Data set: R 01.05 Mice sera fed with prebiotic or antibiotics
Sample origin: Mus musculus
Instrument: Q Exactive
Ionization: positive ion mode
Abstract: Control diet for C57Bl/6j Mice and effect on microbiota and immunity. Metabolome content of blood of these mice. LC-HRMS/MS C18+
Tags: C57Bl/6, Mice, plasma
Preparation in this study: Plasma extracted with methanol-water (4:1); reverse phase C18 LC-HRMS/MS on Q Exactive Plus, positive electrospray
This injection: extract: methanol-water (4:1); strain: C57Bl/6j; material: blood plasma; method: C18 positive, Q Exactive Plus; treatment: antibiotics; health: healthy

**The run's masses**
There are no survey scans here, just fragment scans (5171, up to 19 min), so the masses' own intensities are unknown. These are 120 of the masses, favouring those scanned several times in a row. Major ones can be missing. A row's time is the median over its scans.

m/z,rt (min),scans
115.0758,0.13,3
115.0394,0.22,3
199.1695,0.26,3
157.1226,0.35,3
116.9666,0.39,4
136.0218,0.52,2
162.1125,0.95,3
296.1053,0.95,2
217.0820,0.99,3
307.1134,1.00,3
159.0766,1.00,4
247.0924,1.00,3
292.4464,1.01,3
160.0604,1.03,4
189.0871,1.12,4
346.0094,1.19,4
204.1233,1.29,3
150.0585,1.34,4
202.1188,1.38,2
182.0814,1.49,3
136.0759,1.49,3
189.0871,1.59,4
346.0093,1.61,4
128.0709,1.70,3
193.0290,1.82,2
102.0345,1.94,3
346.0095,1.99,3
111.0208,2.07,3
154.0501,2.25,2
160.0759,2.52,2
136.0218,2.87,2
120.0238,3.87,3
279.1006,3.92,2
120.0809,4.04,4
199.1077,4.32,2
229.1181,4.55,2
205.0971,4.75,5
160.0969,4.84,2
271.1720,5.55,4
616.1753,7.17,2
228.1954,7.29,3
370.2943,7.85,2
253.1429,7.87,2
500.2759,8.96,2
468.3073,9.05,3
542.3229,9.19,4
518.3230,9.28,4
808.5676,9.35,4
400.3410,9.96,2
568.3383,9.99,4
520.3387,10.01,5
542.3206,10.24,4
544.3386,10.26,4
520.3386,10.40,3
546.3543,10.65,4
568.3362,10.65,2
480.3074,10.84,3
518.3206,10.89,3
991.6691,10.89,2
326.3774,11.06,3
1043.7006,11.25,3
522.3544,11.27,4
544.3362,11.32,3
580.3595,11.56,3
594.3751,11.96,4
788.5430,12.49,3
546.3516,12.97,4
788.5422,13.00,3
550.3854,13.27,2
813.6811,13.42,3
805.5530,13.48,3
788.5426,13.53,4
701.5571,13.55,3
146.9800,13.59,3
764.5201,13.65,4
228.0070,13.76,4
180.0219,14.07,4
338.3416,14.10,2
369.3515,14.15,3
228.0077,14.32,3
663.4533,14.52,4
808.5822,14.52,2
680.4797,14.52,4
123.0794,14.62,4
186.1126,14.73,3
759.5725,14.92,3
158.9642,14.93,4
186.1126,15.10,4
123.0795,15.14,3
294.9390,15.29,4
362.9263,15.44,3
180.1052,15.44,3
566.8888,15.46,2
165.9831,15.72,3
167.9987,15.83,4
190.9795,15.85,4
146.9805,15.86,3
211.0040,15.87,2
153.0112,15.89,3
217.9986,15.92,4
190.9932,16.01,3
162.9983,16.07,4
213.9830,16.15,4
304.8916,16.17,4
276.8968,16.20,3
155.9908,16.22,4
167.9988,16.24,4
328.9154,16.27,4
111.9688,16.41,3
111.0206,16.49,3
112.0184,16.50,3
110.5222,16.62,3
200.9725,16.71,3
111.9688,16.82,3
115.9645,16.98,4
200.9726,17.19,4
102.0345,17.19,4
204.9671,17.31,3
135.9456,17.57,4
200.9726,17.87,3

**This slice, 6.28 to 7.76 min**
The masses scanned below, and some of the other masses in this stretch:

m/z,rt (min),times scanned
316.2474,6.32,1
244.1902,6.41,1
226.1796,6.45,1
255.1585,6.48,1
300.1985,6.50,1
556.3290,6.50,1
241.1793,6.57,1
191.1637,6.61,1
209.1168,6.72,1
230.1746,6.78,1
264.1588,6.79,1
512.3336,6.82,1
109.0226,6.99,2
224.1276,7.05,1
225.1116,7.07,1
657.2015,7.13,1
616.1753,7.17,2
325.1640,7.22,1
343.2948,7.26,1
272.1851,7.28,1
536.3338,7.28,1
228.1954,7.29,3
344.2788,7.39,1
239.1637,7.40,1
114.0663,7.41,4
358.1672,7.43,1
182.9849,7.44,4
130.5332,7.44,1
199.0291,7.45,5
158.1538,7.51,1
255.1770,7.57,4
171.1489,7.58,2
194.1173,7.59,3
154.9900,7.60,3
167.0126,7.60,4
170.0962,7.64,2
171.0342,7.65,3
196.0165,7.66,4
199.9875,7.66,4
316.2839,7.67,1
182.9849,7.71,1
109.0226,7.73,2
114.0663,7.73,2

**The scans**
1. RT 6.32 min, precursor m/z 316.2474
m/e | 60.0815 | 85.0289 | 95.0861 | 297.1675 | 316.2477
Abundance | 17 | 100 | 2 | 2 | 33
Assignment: Composition C17H34NO4+; not identified further. (p = 1.00). Class: Fatty Acyls.
Annotated peaks: 60.0815: C3H10N+ | 85.0289: C4H5O2+ | 316.2477: precursor

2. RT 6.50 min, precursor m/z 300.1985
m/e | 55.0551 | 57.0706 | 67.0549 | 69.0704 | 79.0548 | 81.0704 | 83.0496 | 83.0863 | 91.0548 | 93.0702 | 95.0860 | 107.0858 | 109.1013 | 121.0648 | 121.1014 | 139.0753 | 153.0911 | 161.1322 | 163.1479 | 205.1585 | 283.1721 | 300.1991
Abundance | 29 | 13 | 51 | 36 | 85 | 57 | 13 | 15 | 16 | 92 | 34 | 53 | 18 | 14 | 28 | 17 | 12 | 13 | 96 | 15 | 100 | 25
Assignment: Composition C16H30NO2S+; not identified further. (p = 0.93).
Annotated peaks: 55.0551: C4H7+ | 57.0706: C4H9+ | 67.0549: C5H7+ | 69.0704: C5H9+ | 79.0548: C6H7+ | 81.0704: C6H9+ | 83.0496: C5H7O+ | 83.0863: C6H11+ | 91.0548: C7H7+ | 93.0702: C7H9+ | 95.0860: C7H11+ | 107.0858: C8H11+ | 109.1013: C8H13+ | 121.0648: C8H9O+ | 121.1014: C9H13+ | 139.0753: C8H11O2+ | 153.0911: C9H13O2+ | 161.1322: C12H17+ | 163.1479: C12H19+ | 205.1585: C14H21O+ | 283.1721: C16H27O2S+ (loss of NH3) | 300.1991: precursor

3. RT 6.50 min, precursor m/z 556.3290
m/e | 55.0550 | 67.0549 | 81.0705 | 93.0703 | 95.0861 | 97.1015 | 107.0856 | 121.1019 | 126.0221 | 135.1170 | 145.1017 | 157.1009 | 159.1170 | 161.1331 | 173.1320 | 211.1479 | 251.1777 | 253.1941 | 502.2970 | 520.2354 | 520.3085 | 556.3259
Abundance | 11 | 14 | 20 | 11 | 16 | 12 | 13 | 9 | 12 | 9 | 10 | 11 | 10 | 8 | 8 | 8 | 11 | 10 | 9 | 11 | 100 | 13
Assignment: Composition C29H50NO7S+; not identified further. (p = 0.94). Class: Steroids and steroid derivatives. This scan alone may not settle the call.
Annotated peaks: 55.0550: C4H7+ | 67.0549: C5H7+ | 81.0705: C6H9+ | 93.0703: C7H9+ | 95.0861: C7H11+ | 97.1015: C7H13+ | 107.0856: C8H11+ | 121.1019: C9H13+ | 126.0221: C2H8NO3S+ | 135.1170: C10H15+ | 145.1017: C11H13+ | 157.1009: C12H13+ | 159.1170: C12H15+ | 161.1331: C12H17+ | 173.1320: C13H17+ | 211.1479: C16H19+ | 520.3085: C29H46NO5S+ (loss of 2 H2O) | 556.3259: precursor

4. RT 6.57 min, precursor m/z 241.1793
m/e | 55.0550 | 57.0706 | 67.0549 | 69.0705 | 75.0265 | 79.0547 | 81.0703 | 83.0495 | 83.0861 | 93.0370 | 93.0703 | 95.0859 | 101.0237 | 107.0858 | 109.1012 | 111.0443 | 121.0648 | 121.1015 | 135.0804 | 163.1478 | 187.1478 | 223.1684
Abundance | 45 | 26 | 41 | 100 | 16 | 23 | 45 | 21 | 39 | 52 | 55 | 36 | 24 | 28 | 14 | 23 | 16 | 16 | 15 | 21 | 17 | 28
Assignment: Composition C14H25O3+; not identified further. (p = 0.99).
Annotated peaks: 55.0550: C4H7+ | 57.0706: C4H9+ | 67.0549: C5H7+ | 69.0705: C5H9+ | 79.0547: C6H7+ | 81.0703: C6H9+ | 83.0495: C5H7O+ | 83.0861: C6H11+ | 93.0703: C7H9+ | 95.0859: C7H11+ | 101.0237: C4H5O3+ | 107.0858: C8H11+ | 109.1012: C8H13+ | 111.0443: C6H7O2+ | 121.0648: C8H9O+ | 121.1015: C9H13+ | 163.1478: C12H19+ (loss of C2H6O3) | 187.1478: C14H19+ (loss of 3 H2O)

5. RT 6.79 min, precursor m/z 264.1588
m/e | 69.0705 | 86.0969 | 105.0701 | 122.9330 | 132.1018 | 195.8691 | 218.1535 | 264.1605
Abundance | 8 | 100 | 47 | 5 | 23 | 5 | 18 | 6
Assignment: Ion C15H22NO3+, likely [M+H]+ of C15H21NO3; structure open. (p = 0.98). Class: Carboxylic acids and derivatives.
Annotated peaks: 69.0705: C5H9+ | 86.0969: C5H12N+ | 105.0701: C8H9+ | 132.1018: C6H14NO2+ | 218.1535: C14H20NO+ (loss of CH2O2) | 264.1605: precursor

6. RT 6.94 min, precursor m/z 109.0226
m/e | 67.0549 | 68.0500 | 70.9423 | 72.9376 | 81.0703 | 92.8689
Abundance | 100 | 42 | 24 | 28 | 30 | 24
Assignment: Not annotated.

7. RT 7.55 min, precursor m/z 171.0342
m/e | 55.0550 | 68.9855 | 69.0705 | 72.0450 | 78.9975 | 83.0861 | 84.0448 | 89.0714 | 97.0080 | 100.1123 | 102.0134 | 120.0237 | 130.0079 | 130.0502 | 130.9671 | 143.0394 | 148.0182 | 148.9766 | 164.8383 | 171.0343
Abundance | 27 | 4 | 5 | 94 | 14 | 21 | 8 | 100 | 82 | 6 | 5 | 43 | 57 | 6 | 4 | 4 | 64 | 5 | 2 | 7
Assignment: No annotation.

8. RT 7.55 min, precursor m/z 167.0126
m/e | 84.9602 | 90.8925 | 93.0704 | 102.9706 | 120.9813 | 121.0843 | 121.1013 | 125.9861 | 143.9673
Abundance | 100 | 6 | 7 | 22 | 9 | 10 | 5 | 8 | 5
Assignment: Reads as inorganic or metal-containing ion. (p = 0.80)

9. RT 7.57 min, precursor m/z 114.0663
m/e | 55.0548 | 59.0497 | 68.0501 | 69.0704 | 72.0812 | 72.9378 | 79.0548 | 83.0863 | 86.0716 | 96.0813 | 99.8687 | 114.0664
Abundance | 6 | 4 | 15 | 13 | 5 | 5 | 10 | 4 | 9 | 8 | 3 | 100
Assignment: Composition C4H8N3O+; not identified further.

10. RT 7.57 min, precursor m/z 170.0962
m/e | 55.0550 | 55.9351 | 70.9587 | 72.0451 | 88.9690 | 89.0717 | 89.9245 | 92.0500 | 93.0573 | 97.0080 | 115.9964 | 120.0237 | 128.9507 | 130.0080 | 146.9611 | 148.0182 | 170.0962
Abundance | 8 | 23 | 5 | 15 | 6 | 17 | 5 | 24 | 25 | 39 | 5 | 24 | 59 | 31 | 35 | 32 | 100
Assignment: Ion formula probably C12H12N+. Some main peaks are unassigned, so the spectrum may be mixed.

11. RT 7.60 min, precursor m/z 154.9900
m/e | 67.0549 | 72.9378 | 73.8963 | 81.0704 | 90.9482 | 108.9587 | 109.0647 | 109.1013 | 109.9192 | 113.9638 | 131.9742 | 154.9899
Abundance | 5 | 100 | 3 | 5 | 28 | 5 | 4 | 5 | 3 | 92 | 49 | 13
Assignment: Reads as inorganic or metal-containing ion. (p = 0.80)

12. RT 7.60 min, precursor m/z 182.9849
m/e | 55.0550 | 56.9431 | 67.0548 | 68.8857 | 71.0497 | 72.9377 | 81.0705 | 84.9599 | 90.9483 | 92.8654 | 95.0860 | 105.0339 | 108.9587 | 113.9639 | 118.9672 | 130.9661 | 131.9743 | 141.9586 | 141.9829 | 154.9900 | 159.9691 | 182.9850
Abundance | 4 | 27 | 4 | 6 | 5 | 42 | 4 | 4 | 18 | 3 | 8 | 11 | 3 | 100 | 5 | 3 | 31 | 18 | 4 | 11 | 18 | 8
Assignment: Reads as inorganic or metal-containing ion. (p = 0.80)

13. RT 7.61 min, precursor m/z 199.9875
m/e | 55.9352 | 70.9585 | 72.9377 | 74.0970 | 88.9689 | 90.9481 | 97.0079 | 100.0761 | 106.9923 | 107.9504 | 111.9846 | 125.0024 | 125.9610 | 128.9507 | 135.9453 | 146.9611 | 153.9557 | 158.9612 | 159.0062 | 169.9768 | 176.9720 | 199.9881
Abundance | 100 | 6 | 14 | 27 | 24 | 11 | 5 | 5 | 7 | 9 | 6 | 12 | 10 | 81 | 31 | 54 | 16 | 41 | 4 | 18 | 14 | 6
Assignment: Reads as inorganic or metal-containing ion. (p = 0.80)

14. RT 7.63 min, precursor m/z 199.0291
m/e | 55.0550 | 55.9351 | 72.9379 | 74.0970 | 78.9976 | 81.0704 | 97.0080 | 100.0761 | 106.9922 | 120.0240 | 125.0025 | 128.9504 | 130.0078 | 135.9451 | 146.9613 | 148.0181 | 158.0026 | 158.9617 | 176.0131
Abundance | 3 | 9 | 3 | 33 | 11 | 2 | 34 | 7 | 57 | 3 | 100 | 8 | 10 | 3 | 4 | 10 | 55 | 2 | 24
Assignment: Not annotated.

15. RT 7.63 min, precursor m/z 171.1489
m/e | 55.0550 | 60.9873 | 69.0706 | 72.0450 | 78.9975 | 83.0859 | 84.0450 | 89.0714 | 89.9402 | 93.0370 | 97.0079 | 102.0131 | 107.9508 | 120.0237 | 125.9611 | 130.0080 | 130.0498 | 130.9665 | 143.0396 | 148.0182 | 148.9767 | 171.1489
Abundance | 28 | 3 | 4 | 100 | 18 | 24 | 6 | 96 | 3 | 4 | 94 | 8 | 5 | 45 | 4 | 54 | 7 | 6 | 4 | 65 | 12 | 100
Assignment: Ion C9H19N2O+, likely [M+H]+ of C9H18N2O; structure open.

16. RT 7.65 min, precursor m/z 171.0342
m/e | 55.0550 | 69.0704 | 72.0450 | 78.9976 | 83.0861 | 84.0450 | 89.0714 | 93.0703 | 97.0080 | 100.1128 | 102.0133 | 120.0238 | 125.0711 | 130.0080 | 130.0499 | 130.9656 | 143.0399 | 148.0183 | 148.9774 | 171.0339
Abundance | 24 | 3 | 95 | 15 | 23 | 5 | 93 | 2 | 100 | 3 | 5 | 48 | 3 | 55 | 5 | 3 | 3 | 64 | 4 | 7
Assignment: Unassigned.

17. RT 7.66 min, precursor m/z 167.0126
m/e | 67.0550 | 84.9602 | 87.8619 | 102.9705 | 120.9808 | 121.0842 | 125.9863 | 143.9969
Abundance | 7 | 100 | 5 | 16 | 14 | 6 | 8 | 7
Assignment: Reads as inorganic or metal-containing ion. (p = 0.80)

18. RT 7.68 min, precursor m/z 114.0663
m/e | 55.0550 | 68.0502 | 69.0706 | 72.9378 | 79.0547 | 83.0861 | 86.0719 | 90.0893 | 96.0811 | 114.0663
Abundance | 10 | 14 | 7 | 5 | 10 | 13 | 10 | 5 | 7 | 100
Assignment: Composition C4H8N3O+; not identified further.

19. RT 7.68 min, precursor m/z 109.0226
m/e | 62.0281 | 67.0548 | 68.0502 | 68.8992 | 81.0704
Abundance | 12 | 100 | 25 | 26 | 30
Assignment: Unknown.

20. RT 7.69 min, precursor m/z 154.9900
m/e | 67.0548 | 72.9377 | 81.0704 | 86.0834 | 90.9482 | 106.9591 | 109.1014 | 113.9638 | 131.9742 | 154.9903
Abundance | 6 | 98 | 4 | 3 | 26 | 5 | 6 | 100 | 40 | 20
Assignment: Reads as inorganic or metal-containing ion. (p = 0.80)

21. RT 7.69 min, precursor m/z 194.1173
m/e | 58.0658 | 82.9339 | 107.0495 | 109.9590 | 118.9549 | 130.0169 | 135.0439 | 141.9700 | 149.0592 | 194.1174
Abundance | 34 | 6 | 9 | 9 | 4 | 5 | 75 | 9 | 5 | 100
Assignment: Tentatively (4-carboxyphenyl)methyl-trimethylazanium, C[N+](C)(C)Cc1ccc(C(=O)O)cc1 (C11H16NO2, [M]+). (p = 0.56).
Structure candidates for C11H16NO2 [M]+, most likely first: (4-carboxyphenyl)methyl-trimethylazanium, C[N+](C)(C)Cc1ccc(C(=O)O)cc1 0.56 | (3-carboxyphenyl)methyl-trimethylazanium, C[N+](C)(C)Cc1cccc(C(=O)O)c1 0.06 | none of these 0.38
Annotated peaks: 58.0658: C3H8N+ | 107.0495: C7H7O+ (loss of C4H9NO) | 135.0439: C8H7O2+ (loss of C3H9N) | 149.0592: C9H9O2+ (loss of C2H7N) | 194.1174: precursor

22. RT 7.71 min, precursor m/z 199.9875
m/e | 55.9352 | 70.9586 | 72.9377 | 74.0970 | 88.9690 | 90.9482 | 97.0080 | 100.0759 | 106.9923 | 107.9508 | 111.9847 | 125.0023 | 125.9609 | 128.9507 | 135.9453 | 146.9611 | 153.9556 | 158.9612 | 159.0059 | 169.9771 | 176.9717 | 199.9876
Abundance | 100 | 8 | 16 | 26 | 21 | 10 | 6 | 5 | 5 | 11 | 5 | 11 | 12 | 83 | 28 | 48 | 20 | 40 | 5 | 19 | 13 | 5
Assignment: Reads as inorganic or metal-containing ion. (p = 0.80)

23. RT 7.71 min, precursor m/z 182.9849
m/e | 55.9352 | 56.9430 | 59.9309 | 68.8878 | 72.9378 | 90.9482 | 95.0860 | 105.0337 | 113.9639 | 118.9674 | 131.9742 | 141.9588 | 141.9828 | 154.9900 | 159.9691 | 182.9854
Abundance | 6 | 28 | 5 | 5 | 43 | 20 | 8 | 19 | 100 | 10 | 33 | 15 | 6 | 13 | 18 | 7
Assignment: Reads as inorganic or metal-containing ion. (p = 0.80)

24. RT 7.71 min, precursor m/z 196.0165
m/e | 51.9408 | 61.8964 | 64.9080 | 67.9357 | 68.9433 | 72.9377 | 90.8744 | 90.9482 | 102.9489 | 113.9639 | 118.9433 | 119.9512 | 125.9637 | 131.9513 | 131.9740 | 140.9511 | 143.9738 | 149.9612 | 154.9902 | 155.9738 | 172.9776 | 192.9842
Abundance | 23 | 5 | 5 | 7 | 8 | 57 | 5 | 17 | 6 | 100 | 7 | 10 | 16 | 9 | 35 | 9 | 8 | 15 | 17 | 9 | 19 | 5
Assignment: Reads as inorganic or metal-containing ion. (p = 0.80)

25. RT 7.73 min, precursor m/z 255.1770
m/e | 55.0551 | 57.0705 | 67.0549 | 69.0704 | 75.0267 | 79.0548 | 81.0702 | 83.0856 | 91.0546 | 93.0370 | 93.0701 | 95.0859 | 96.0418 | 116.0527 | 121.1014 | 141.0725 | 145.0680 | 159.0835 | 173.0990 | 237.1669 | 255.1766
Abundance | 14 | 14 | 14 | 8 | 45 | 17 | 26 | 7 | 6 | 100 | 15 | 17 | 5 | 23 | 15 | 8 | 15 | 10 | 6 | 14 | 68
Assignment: Neutral losses: H2O to 237.1669. Ranked ion formulas (unconfirmed): C15H27OS+, score 0.59. If C15H27OS+: fragments: 237.1669 C15H25S+, 173.0990 C9H17OS+, 159.0835 C8H15OS+, 145.0680 C7H13OS+, 121.1014 C9H13+, 95.0859 C7H11+, 93.0701 C7H9+, 93.0370 C3H9OS+, 91.0546 C7H7+, 83.0856 C6H11+, 81.0702 C6H9+, 79.0548 C6H7+, 75.0267 C3H7S+, 69.0704 C5H9+, 67.0549 C5H7+, 57.0705 C4H9+, 55.0551 C4H7+.

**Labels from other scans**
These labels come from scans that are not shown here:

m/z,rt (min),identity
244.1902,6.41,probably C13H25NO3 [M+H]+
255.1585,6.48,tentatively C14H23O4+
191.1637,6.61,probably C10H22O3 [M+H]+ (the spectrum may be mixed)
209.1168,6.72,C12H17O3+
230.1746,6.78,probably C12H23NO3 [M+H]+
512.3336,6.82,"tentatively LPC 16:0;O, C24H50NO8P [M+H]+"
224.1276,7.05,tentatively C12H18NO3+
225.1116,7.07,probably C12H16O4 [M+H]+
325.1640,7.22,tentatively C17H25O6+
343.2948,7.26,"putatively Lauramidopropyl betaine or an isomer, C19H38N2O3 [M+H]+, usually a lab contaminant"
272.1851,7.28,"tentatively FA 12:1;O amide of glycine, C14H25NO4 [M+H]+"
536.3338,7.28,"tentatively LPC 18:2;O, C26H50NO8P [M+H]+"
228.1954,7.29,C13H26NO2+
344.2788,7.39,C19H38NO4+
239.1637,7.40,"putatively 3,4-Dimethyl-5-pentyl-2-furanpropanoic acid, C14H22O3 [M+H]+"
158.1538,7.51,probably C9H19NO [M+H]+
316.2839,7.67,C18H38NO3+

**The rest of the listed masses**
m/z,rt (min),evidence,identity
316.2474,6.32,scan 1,C17H34NO4+
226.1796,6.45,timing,probably [M+H-H2O]+ of the molecule that gives 244.1902 (C13H25NO3)
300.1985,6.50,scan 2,C16H30NO2S+
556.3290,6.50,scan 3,probably C29H50NO7S+
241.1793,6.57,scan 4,C14H25O3+
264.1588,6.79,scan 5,probably C15H21NO3 [M+H]+
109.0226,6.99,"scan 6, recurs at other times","no label (perhaps background, or a peak's tail)"
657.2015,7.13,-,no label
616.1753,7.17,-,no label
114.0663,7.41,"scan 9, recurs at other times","probably C4H8N3O+ (perhaps background, or a peak's tail)"
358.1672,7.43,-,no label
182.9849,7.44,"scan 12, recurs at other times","probably an inorganic or metal-containing ion (perhaps background, or a peak's tail)"
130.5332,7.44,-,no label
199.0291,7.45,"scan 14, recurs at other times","no label (perhaps background, or a peak's tail)"
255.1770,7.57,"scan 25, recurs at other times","no label (perhaps background, or a peak's tail)"
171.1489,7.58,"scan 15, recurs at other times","probably C9H18N2O [M+H]+ (perhaps background, or a peak's tail)"
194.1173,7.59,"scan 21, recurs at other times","tentatively (4-carboxyphenyl)methyl-trimethylazanium, C11H16NO2 [M]+, usually a lab contaminant (perhaps background, or a peak's tail)"
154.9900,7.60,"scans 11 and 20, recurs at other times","probably an inorganic or metal-containing ion (perhaps background, or a peak's tail)"
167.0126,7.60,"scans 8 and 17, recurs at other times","probably an inorganic or metal-containing ion (perhaps background, or a peak's tail)"
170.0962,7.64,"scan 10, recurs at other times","tentatively C12H12N+ (the spectrum may be mixed) (perhaps background, or a peak's tail)"
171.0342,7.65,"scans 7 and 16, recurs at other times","no label (perhaps background, or a peak's tail)"
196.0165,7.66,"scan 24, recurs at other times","probably an inorganic or metal-containing ion (perhaps background, or a peak's tail)"
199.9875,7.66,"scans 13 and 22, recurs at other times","probably an inorganic or metal-containing ion (perhaps background, or a peak's tail)"
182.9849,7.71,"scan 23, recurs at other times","probably an inorganic or metal-containing ion (perhaps background, or a peak's tail)"
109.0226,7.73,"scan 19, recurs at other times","no label (perhaps background, or a peak's tail)"
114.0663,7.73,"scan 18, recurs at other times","probably C4H8N3O+ (perhaps background, or a peak's tail)"

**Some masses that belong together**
- At 6.41 min, 2 masses probably come from one molecule, C13H25NO3: 244.1902 [M+H]+ and 226.1796 [M+H-H2O]+.